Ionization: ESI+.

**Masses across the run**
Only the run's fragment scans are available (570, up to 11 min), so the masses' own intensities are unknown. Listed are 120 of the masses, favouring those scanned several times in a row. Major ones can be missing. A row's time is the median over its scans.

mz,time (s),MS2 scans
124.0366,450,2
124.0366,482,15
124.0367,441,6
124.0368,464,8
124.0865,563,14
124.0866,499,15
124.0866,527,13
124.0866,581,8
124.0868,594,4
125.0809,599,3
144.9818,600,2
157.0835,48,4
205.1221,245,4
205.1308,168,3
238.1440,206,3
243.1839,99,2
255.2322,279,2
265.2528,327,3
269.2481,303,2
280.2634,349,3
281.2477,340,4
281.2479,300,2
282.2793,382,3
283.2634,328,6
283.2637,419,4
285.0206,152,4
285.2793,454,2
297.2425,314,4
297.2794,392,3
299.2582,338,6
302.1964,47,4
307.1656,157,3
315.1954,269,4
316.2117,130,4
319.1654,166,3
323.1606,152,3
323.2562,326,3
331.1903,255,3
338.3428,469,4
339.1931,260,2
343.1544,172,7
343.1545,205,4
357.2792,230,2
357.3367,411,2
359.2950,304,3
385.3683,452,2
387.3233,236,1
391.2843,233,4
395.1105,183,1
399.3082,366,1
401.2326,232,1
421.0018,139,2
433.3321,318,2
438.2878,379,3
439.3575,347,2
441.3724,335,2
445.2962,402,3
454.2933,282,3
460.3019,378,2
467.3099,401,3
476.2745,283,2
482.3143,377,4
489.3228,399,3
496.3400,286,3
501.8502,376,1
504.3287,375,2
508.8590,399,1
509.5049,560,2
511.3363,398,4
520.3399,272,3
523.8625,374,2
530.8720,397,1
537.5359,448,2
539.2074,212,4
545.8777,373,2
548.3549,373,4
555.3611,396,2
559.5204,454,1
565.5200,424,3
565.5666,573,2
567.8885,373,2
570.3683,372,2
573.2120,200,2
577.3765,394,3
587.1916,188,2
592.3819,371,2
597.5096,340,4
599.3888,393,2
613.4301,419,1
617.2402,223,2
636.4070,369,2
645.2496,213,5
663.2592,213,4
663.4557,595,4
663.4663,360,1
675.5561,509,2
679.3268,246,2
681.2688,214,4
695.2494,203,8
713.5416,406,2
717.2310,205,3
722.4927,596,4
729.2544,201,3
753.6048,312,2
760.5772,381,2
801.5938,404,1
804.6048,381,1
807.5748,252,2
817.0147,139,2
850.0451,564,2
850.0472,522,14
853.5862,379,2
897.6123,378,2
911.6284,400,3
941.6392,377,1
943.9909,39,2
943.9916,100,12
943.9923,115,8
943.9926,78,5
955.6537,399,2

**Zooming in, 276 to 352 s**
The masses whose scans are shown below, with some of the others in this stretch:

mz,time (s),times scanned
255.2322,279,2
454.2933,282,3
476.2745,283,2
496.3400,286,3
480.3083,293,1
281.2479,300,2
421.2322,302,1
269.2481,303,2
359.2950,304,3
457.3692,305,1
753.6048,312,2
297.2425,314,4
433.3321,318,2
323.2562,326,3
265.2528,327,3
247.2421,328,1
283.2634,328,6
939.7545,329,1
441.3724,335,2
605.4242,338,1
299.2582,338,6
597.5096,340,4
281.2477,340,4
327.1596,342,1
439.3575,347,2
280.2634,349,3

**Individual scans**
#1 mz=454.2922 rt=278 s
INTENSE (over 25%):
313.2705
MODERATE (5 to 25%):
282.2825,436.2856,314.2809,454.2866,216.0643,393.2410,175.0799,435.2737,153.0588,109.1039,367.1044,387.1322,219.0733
LPE 16:0, C21H44NO7P, [M+H]+; lysophosphatidylethanolamine by its class-specific fragments.
Peak formulas, by exact mass:
  393.2410 C19H38O6P+

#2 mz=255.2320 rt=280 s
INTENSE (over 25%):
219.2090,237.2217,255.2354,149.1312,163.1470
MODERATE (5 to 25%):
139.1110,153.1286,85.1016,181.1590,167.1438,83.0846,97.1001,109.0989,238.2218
Ion formula C16H31O2+; adduct and structure open. Confidence 1.00.
Peak formulas, by exact mass:
  83.0846 C6H11+
  85.1016 C6H13+
  97.1001 C7H13+
  139.1110 C9H15O+
  167.1438 C11H19O+
  181.1590 C12H21O+
  219.2090 C16H27+
  237.2217 C16H29O+

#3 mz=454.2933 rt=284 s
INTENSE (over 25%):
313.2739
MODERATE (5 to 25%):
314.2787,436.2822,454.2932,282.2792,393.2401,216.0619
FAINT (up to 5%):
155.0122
[M+H]+ of LPE 16:0, C21H44NO7P (rule-based lipid annotation).
Peak formulas, by exact mass:
  216.0619 C5H15NO6P+
  282.2792 C18H36NO+
  313.2739 C19H37O3+
  393.2401 C19H38O6P+
  436.2822 C21H43NO6P+
  454.2932 C21H45NO7P+ precursor

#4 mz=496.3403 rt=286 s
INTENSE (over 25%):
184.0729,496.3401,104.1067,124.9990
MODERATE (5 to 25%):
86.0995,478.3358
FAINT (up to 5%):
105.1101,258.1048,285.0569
lysophosphatidylcholine; LPC 16:0; C24H50NO7P; [M+H]+.
Peak formulas, by exact mass:
  104.1067 C5H14NO+
  124.9990 C2H6O4P+
  184.0729 C5H15NO4P+
  496.3401 C24H51NO7P+ precursor

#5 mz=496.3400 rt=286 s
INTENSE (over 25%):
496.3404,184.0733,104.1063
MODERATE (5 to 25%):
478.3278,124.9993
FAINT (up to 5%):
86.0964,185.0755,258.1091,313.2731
[M+H]+ of LPC 16:0, C24H50NO7P (rule-based lipid annotation). Branching and the place of the chain on the backbone are not determined.
Peak formulas, by exact mass:
  86.0964 C5H12N+
  104.1063 C5H14NO+
  124.9993 C2H6O4P+
  184.0733 C5H15NO4P+
  478.3278 C24H49NO6P+
  496.3404 C24H51NO7P+ precursor

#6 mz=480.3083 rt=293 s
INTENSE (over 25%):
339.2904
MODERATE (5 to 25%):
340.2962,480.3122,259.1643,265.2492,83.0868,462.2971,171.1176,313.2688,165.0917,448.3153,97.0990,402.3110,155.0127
lysophosphatidylethanolamine; LPE 18:1; C23H46NO7P; [M+H]+.
Peak formulas, by exact mass:
  165.0917 C10H13O2+
  171.1176 C13H15+
  339.2904 C21H39O3+
  402.3110 C22H45NO3P+
  462.2971 C23H45NO6P+
  480.3122 C23H47NO7P+ precursor

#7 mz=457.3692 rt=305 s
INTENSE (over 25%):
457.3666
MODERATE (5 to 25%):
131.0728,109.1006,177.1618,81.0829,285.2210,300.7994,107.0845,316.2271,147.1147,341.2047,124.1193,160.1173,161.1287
Tentative composition C30H49O3+.

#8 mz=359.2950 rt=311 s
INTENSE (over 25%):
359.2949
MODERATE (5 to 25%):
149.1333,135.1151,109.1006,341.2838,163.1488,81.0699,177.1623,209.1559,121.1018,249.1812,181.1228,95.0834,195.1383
Ion formula C24H39O2+; adduct and structure open. Confidence 1.00. Class: Steroids and steroid derivatives.
Peak formulas, by exact mass:
  81.0699 C6H9+
  109.1006 C8H13+
  121.1018 C9H13+
  149.1333 C11H17+
  163.1488 C12H19+
  177.1623 C13H21+
  181.1228 C11H17O2+
  195.1383 C12H19O2+
  341.2838 C24H37O+
  359.2949 C24H39O2+ precursor

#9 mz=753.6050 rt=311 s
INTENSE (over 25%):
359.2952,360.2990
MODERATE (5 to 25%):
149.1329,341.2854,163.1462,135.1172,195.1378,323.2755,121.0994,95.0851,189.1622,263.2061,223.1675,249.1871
Ion formula C48H81O6+; adduct and structure open. Confidence 1.00. Class: Steroids and steroid derivatives.
Peak formulas, by exact mass:
  95.0851 C7H11+
  135.1172 C10H15+
  149.1329 C11H17+
  195.1378 C12H19O2+
  223.1675 C14H23O2+
  341.2854 C24H37O+
  359.2952 C24H39O2+

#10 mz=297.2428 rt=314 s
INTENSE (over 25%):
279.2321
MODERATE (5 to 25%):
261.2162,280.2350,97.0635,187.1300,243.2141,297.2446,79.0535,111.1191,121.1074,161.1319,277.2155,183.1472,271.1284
Ion formula C18H33O3+; adduct and structure open. Confidence 1.00.
Peak formulas, by exact mass:
  79.0535 C6H7+
  97.0635 C6H9O+
  161.1319 C12H17+
  279.2321 C18H31O2+
  297.2446 C18H33O3+ precursor

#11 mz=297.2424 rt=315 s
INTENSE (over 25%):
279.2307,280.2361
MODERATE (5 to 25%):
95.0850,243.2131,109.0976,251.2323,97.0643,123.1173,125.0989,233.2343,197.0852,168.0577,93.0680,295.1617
Ion formula C18H33O3+; adduct and structure open. Confidence 0.99.
Peak formulas, by exact mass:
  95.0850 C7H11+
  97.0643 C6H9O+
  123.1173 C9H15+
  279.2307 C18H31O2+

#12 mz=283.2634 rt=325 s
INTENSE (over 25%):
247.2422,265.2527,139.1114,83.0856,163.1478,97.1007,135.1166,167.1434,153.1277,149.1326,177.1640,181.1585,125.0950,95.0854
Ion formula C18H35O2+; adduct and structure open. Confidence 1.00.
Peak formulas, by exact mass:
  83.0856 C6H11+
  95.0854 C7H11+
  97.1007 C7H13+
  125.0950 C8H13O+
  135.1166 C10H15+
  139.1114 C9H15O+
  149.1326 C11H17+
  153.1277 C10H17O+
  167.1434 C11H19O+
  181.1585 C12H21O+
  247.2422 C18H31+
  265.2527 C18H33O+

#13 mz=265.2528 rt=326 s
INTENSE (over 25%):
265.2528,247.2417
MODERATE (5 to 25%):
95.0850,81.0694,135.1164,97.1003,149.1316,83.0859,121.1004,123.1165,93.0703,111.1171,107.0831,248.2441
Ion formula C18H33O+; adduct and structure open. Confidence 1.00. Class: Fatty Acyls.
Peak formulas, by exact mass:
  81.0694 C6H9+
  83.0859 C6H11+
  93.0703 C7H9+
  95.0850 C7H11+
  97.1003 C7H13+
  111.1171 C8H15+
  121.1004 C9H13+
  123.1165 C9H15+
  135.1164 C10H15+
  149.1316 C11H17+
  247.2417 C18H31+
  265.2528 C18H33O+ precursor

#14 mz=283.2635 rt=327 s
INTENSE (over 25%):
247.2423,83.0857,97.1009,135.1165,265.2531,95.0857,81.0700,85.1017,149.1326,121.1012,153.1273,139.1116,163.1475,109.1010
Ion formula C18H35O2+; adduct and structure open. Confidence 1.00.
Peak formulas, by exact mass:
  81.0700 C6H9+
  83.0857 C6H11+
  85.1017 C6H13+
  95.0857 C7H11+
  97.1009 C7H13+
  109.1010 C8H13+
  121.1012 C9H13+
  135.1165 C10H15+
  139.1116 C9H15O+
  149.1326 C11H17+
  153.1273 C10H17O+
  247.2423 C18H31+
  265.2531 C18H33O+

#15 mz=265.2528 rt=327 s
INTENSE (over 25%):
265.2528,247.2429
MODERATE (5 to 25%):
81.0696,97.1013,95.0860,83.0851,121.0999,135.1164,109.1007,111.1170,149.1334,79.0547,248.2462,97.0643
Ion formula C18H33O+; adduct and structure open. Confidence 1.00. Class: Fatty Acyls.
Peak formulas, by exact mass:
  79.0547 C6H7+
  81.0696 C6H9+
  83.0851 C6H11+
  95.0860 C7H11+
  97.0643 C6H9O+
  97.1013 C7H13+
  109.1007 C8H13+
  111.1170 C8H15+
  121.0999 C9H13+
  135.1164 C10H15+
  149.1334 C11H17+
  247.2429 C18H31+
  265.2528 C18H33O+ precursor

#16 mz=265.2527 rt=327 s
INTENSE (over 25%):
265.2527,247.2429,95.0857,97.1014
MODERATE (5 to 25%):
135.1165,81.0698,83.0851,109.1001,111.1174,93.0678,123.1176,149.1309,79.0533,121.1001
Ion formula C18H33O+; adduct and structure open. Confidence 1.00. Class: Fatty Acyls.
Peak formulas, by exact mass:
  79.0533 C6H7+
  81.0698 C6H9+
  83.0851 C6H11+
  95.0857 C7H11+
  97.1014 C7H13+
  109.1001 C8H13+
  111.1174 C8H15+
  121.1001 C9H13+
  123.1176 C9H15+
  135.1165 C10H15+
  247.2429 C18H31+
  265.2527 C18H33O+ precursor

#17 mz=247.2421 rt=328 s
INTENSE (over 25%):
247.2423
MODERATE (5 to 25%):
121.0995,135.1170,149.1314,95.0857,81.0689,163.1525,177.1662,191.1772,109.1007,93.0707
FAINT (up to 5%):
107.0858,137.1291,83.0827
Ion formula C18H31+; adduct and structure open. Possibly formed in the source. Confidence 0.96.
Peak formulas, by exact mass:
  81.0689 C6H9+
  93.0707 C7H9+
  95.0857 C7H11+
  107.0858 C8H11+
  109.1007 C8H13+
  135.1170 C10H15+
  149.1314 C11H17+
  247.2423 C18H31+ precursor

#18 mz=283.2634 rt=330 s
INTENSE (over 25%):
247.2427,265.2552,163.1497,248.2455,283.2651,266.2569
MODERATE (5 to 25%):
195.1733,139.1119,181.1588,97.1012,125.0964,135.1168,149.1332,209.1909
Ion formula C18H35O2+; adduct and structure open. Confidence 1.00.
Peak formulas, by exact mass:
  97.1012 C7H13+
  125.0964 C8H13O+
  135.1168 C10H15+
  139.1119 C9H15O+
  149.1332 C11H17+
  181.1588 C12H21O+
  195.1733 C13H23O+
  209.1909 C14H25O+
  247.2427 C18H31+
  283.2651 C18H35O2+ precursor

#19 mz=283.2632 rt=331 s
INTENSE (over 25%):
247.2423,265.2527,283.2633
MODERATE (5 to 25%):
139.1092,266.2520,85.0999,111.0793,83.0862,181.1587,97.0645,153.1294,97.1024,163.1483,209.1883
Ion C18H35O2+, likely [M+H]+ of C18H34O2; structure open. Confidence 0.96. Class: Fatty Acyls.
Peak formulas, by exact mass:
  83.0862 C6H11+
  97.0645 C6H9O+
  111.0793 C7H11O+
  181.1587 C12H21O+
  209.1883 C14H25O+
  247.2423 C18H31+
  265.2527 C18H33O+
  283.2633 C18H35O2+ precursor

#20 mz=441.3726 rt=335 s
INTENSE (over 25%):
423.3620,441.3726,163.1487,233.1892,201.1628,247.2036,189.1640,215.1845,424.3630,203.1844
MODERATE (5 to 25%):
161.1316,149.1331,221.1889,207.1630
Ion formula C30H49O2+; adduct and structure open. Confidence 1.00. Class: Prenol lipids.
Candidates, with the chance of each:
  0.11 soyasapogenol B, CC1(C)CC(O)C2(C)CCC3(C)C(=CCC4C5(C)CCC(O)C(C)(CO)C5CCC43C)C2C1 as [M+H-H2O]+
  0.06 Soyaspongenol C, CC1(C)C=CC2(C)CCC3(C)C(=CCC4C5(C)CCC(O)C(C)(CO)C5CCC43C)C2C1 as [M+H]+
  0.83 not listed
Peak formulas, by exact mass:
  149.1331 C11H17+
  161.1316 C12H17+
  163.1487 C12H19+
  189.1640 C14H21+
  201.1628 C15H21+
  221.1889 C15H25O+
  233.1892 C16H25O+
  247.2036 C17H27O+
  423.3620 C30H47O+
  441.3726 C30H49O2+ precursor

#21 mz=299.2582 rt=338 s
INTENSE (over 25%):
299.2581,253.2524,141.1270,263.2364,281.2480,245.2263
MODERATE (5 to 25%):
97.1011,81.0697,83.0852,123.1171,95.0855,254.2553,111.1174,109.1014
Ion formula C18H35O3+; adduct and structure open. Confidence 1.00. Class: Fatty Acyls.
Peak formulas, by exact mass:
  81.0697 C6H9+
  83.0852 C6H11+
  95.0855 C7H11+
  97.1011 C7H13+
  109.1014 C8H13+
  111.1174 C8H15+
  123.1171 C9H15+
  141.1270 C9H17O+
  245.2263 C18H29+
  253.2524 C17H33O+
  263.2364 C18H31O+
  281.2480 C18H33O2+
  299.2581 C18H35O3+ precursor

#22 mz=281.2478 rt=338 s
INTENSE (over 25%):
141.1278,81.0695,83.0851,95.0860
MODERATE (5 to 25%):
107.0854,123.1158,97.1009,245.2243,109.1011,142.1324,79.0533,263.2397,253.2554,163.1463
Ion formula C18H33O2+; adduct and structure open. Confidence 1.00.
Peak formulas, by exact mass:
  79.0533 C6H7+
  81.0695 C6H9+
  83.0851 C6H11+
  95.0860 C7H11+
  97.1009 C7H13+
  107.0854 C8H11+
  109.1011 C8H13+
  123.1158 C9H15+
  141.1278 C9H17O+
  245.2243 C18H29+

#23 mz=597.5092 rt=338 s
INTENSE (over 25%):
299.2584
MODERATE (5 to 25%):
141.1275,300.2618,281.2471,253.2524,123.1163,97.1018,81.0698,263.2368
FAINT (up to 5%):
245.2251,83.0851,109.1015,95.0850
Ion formula C36H69O6+; adduct and structure open. Confidence 1.00. Class: Fatty Acyls.
Peak formulas, by exact mass:
  81.0698 C6H9+
  83.0851 C6H11+
  97.1018 C7H13+
  123.1163 C9H15+
  141.1275 C9H17O+
  245.2251 C18H29+
  253.2524 C17H33O+
  263.2368 C18H31O+
  281.2471 C18H33O2+
  299.2584 C18H35O3+

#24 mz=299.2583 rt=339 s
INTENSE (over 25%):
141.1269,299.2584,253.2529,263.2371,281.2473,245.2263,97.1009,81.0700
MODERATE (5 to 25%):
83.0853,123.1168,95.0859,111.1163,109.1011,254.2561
Ion formula C18H35O3+; adduct and structure open. Confidence 1.00. Class: Fatty Acyls.
Peak formulas, by exact mass:
  81.0700 C6H9+
  83.0853 C6H11+
  95.0859 C7H11+
  97.1009 C7H13+
  109.1011 C8H13+
  111.1163 C8H15+
  123.1168 C9H15+
  141.1269 C9H17O+
  245.2263 C18H29+
  253.2529 C17H33O+
  263.2371 C18H31O+
  281.2473 C18H33O2+
  299.2584 C18H35O3+ precursor

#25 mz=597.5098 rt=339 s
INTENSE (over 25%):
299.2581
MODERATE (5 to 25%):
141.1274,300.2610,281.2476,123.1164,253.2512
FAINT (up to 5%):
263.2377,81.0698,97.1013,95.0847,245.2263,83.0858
Ion formula C36H69O6+; adduct and structure open. Confidence 1.00. Class: Fatty Acyls.
Peak formulas, by exact mass:
  81.0698 C6H9+
  95.0847 C7H11+
  97.1013 C7H13+
  123.1164 C9H15+
  141.1274 C9H17O+
  253.2512 C17H33O+
  263.2377 C18H31O+
  281.2476 C18H33O2+
  299.2581 C18H35O3+

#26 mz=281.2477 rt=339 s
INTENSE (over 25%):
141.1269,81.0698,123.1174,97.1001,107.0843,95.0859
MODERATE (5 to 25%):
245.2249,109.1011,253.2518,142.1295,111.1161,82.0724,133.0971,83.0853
Ion formula C18H33O2+; adduct and structure open. Confidence 1.00.
Peak formulas, by exact mass:
  81.0698 C6H9+
  83.0853 C6H11+
  95.0859 C7H11+
  97.1001 C7H13+
  107.0843 C8H11+
  109.1011 C8H13+
  111.1161 C8H15+
  123.1174 C9H15+
  141.1269 C9H17O+
  245.2249 C18H29+
  253.2518 C17H33O+

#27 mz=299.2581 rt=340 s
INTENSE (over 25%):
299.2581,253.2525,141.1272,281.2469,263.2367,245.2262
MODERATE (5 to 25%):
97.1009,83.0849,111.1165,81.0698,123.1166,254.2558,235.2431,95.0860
Ion formula C18H35O3+; adduct and structure open. Confidence 1.00. Class: Fatty Acyls.
Peak formulas, by exact mass:
  81.0698 C6H9+
  83.0849 C6H11+
  95.0860 C7H11+
  97.1009 C7H13+
  111.1165 C8H15+
  123.1166 C9H15+
  141.1272 C9H17O+
  235.2431 C17H31+
  245.2262 C18H29+
  253.2525 C17H33O+
  263.2367 C18H31O+
  281.2469 C18H33O2+
  299.2581 C18H35O3+ precursor

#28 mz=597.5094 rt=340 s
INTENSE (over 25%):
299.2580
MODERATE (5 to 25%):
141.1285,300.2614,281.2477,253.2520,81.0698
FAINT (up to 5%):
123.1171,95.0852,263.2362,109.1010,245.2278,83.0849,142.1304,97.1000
Ion formula C36H69O6+; adduct and structure open. Confidence 1.00. Class: Fatty Acyls.
Peak formulas, by exact mass:
  81.0698 C6H9+
  95.0852 C7H11+
  123.1171 C9H15+
  253.2520 C17H33O+
  263.2362 C18H31O+
  281.2477 C18H33O2+
  299.2580 C18H35O3+

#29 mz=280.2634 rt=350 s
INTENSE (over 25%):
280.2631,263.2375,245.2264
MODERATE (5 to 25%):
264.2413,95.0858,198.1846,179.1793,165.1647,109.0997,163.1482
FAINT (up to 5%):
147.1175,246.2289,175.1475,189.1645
Ion formula C18H34NO+; adduct and structure open. Confidence 1.00. Class: Fatty Acyls.
Peak formulas, by exact mass:
  95.0858 C7H11+
  147.1175 C11H15+
  163.1482 C12H19+
  179.1793 C13H23+
  198.1846 C12H24NO+
  245.2264 C18H29+
  263.2375 C18H31O+
  280.2631 C18H34NO+ precursor

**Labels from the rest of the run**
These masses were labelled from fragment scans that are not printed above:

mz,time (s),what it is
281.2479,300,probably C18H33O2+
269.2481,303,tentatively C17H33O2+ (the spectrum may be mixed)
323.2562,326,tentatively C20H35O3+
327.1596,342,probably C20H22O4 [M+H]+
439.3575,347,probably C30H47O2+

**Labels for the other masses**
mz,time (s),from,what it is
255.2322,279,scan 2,C16H31O2+
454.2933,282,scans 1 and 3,"LPE 16:0, C21H44NO7P [M+H]+"
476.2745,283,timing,probably [M+Na]+ of the molecule that gives 454.2933 (LPE 16:0)
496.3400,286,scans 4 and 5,"LPC 16:0, C24H50NO7P [M+H]+"
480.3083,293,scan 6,"LPE 18:1, C23H46NO7P [M+H]+"
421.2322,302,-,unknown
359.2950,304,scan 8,C24H39O2+
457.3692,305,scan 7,tentatively C30H49O3+
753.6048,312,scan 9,C48H81O6+
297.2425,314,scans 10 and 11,C18H33O3+
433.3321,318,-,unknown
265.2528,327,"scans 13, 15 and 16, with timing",probably [M+H-H2O]+ of the molecule that gives 283.2634 (C18H34O2)
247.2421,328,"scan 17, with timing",probably [M+H-2H2O]+ of the molecule that gives 283.2634 (C18H34O2)
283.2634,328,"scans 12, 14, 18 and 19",probably C18H34O2 [M+H]+
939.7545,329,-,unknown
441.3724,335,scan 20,C30H49O2+
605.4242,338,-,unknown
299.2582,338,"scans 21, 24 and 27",C18H35O3+
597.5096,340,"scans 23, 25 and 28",C36H69O6+
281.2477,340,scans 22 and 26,C18H33O2+
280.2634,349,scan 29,C18H34NO+

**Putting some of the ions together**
- At 282 s, 2 masses probably come from one molecule, LPE 16:0 (C21H44NO7P): 454.2933 [M+H]+ and 476.2745 [M+Na]+.
- At 328 s, 3 masses probably come from one molecule, C18H34O2: 283.2634 [M+H]+, 265.2528 [M+H-H2O]+ and 247.2421 [M+H-2H2O]+.